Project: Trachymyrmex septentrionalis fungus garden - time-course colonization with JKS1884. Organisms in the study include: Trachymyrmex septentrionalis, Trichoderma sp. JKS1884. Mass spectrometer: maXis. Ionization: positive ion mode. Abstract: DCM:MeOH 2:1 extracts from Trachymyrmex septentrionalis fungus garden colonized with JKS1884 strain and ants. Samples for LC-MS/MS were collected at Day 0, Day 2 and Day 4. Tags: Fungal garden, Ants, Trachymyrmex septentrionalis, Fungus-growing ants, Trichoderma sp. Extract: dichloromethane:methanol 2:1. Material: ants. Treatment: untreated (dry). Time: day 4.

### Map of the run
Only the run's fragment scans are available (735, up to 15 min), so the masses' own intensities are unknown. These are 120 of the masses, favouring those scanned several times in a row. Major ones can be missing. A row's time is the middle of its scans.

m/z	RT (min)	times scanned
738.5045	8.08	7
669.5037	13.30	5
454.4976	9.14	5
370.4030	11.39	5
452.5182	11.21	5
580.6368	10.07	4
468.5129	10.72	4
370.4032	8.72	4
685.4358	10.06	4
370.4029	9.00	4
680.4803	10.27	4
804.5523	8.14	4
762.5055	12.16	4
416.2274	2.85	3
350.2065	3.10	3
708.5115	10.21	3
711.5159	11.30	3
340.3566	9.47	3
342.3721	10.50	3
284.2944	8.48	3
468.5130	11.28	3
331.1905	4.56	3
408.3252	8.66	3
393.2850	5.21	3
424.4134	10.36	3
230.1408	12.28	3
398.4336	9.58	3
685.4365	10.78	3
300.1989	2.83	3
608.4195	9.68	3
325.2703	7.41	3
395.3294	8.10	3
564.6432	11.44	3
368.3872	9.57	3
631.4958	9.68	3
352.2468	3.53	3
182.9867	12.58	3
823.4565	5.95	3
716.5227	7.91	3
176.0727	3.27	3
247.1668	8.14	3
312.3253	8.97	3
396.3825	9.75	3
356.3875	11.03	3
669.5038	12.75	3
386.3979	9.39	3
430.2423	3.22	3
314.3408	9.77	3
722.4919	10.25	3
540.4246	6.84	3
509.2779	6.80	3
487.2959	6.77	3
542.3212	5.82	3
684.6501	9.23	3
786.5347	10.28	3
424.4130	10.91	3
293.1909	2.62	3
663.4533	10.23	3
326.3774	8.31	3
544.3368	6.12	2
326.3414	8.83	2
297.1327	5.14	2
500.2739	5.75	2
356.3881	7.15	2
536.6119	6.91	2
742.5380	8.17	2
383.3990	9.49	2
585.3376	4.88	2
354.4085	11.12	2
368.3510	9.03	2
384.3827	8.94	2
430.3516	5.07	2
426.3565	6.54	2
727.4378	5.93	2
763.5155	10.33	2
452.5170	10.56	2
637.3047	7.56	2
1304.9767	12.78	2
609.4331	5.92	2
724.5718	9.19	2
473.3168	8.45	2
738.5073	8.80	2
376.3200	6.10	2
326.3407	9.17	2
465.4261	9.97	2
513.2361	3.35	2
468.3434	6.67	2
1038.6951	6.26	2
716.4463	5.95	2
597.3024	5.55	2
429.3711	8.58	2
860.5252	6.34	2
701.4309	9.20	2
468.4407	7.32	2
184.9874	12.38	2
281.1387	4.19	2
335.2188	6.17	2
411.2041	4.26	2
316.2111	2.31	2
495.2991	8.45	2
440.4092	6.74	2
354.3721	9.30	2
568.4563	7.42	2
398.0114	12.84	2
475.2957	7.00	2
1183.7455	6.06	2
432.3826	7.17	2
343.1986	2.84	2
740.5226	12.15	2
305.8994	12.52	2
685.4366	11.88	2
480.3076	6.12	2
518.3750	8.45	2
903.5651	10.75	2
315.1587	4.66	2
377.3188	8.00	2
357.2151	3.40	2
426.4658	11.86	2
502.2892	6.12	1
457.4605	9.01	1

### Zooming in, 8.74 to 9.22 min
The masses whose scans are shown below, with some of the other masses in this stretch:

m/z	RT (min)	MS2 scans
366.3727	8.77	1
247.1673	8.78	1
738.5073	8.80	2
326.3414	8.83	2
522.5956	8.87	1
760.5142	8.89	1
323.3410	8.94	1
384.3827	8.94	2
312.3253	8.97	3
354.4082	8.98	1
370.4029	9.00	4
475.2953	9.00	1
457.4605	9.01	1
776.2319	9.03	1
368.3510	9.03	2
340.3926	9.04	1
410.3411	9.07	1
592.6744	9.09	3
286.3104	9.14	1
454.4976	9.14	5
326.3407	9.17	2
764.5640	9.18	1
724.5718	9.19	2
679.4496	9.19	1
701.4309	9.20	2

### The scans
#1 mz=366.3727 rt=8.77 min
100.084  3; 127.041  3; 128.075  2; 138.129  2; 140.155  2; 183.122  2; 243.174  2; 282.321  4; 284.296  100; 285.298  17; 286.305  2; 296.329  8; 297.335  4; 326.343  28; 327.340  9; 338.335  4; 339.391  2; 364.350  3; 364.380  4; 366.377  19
[M+H]+ of C24H47NO; probably N-cyclohexyloctadecanamide, CCCCCCCCCCCCCCCCCC(=O)NC1CCCCC1 or a near isomer. A better scan would help confirm this. Estimated probability 0.73.

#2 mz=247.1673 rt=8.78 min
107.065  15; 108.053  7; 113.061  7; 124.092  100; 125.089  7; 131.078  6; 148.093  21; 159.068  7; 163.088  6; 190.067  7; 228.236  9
Ion formula C12H19N6+; adduct and structure open. A better scan would help confirm this. Some main peaks are unassigned, so the spectrum may be mixed.

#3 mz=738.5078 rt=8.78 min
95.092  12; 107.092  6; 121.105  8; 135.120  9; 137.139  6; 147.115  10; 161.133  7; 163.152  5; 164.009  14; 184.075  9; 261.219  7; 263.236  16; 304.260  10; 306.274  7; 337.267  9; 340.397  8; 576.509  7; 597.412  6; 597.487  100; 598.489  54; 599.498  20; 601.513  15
Peaks explained: 598.489 C38H64NO4+, 184.075 C5H15NO4P+. Ion formula C41H73NO8P+; adduct and structure open.

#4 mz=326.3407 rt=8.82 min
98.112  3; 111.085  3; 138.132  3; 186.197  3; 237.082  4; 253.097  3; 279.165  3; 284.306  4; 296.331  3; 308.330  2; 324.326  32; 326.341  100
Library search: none. Ranked ion formulas (unconfirmed): C21H44NO+, score 0.89. The first would be C21H43NO as [M+H]+.

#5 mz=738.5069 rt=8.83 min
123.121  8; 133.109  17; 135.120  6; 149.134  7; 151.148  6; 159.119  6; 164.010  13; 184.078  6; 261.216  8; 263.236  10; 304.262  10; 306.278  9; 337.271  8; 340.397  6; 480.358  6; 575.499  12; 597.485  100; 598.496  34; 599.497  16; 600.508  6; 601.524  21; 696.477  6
Fragments: 601.524 C39H69O4+, 598.496 C35H69NO4P+, 184.078 C12H10NO+, 149.134 C11H17+. Best ion formula, uncertain: C41H73NO8P+. Estimated probability 0.75.

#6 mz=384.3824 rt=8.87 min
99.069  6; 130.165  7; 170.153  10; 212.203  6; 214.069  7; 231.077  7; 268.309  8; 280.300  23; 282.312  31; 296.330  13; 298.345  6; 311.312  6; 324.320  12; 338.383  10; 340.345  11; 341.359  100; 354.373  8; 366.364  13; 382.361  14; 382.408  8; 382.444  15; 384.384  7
Fragments: 354.373 C23H48NO+, 280.300 C19H38N+, 212.203 C13H26NO+. Ion formula C24H50NO2+; adduct and structure open. Some main peaks are unassigned, so the spectrum may be mixed.

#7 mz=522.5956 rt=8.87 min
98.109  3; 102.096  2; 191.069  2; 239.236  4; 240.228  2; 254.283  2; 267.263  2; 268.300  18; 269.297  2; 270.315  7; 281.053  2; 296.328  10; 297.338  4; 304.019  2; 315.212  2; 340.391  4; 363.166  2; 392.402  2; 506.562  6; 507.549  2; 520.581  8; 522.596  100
Ion formula C36H76N+; adduct and structure open.

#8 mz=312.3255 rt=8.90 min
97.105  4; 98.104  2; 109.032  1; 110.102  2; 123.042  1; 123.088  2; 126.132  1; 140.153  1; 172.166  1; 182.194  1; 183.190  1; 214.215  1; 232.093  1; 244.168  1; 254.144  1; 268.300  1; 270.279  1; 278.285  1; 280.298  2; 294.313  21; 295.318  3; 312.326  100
Fragments: 270.279 C17H36NO+, 268.300 C18H38N+. Ion formula C20H42NO+; adduct and structure open.

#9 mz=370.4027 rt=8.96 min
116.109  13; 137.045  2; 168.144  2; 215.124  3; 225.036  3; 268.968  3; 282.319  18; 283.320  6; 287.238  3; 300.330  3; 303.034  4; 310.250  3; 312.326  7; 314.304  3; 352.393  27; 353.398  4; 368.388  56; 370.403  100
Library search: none. Ranked ion formulas (unconfirmed): C24H52NO+, score 0.91. The first would be C24H51NO as [M+H]+. Assuming C24H52NO+: fragments: 352.393 C24H50N+, 312.326 C20H42NO+, 282.319 C19H40N+. Mass differences fit H2O to 352.393.

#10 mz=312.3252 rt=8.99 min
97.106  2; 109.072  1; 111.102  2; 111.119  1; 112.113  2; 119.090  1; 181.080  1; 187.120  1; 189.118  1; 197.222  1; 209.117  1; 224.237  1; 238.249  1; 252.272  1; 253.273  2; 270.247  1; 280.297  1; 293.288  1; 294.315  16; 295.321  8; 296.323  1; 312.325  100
Assigned ions: 294.315 C20H40N+, 112.113 C7H14N+. C20H42NO+; most likely C20H41NO as [M+H]+. No structure assigned. Estimated probability 0.84.

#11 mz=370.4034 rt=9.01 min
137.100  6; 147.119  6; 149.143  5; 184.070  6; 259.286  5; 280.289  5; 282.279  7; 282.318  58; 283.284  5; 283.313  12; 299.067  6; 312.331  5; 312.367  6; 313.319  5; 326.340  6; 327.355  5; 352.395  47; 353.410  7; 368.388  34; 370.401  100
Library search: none. Ranked ion formulas (unconfirmed): C24H52NO+, score 0.92. The first would be C24H51NO as [M+H]+. Assuming C24H52NO+: fragments: 352.395 C24H50N+, 282.318 C19H40N+. Mass differences fit H2O to 352.395.

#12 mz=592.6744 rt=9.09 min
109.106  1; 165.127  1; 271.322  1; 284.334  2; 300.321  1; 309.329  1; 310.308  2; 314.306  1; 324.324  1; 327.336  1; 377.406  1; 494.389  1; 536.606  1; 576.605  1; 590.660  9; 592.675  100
Best ion formula, uncertain: C41H86N+.

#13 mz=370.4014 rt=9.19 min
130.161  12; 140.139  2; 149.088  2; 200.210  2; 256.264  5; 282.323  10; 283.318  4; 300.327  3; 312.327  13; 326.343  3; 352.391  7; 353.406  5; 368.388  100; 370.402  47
Ion formula C24H52NO+; adduct and structure open. A better scan would help confirm this.

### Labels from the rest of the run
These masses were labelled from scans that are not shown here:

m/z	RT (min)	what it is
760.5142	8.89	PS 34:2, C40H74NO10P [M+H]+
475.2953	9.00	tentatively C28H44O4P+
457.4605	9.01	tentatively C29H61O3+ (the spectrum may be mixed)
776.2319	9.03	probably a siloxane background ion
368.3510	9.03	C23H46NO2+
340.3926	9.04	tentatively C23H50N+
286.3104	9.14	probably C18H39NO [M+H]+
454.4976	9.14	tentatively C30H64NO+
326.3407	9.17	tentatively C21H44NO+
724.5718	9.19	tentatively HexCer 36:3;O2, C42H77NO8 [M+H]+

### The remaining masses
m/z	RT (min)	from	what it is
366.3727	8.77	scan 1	likely N-cyclohexyloctadecanamide or an isomer, C24H47NO [M+H]+, usually a lab contaminant
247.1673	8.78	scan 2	probably C12H19N6+ (the spectrum may be mixed)
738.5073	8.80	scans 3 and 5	probably C41H73NO8P+
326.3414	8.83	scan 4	unassigned
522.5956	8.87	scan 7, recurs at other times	probably C36H76N+ (perhaps background, or a peak's tail)
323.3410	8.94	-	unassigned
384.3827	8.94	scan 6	probably C24H50NO2+ (the spectrum may be mixed)
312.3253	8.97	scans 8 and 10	probably C20H41NO [M+H]+
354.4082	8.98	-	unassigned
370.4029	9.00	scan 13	probably C24H52NO+
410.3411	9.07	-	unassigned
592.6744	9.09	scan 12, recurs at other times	tentatively C41H86N+ (perhaps background, or a peak's tail)
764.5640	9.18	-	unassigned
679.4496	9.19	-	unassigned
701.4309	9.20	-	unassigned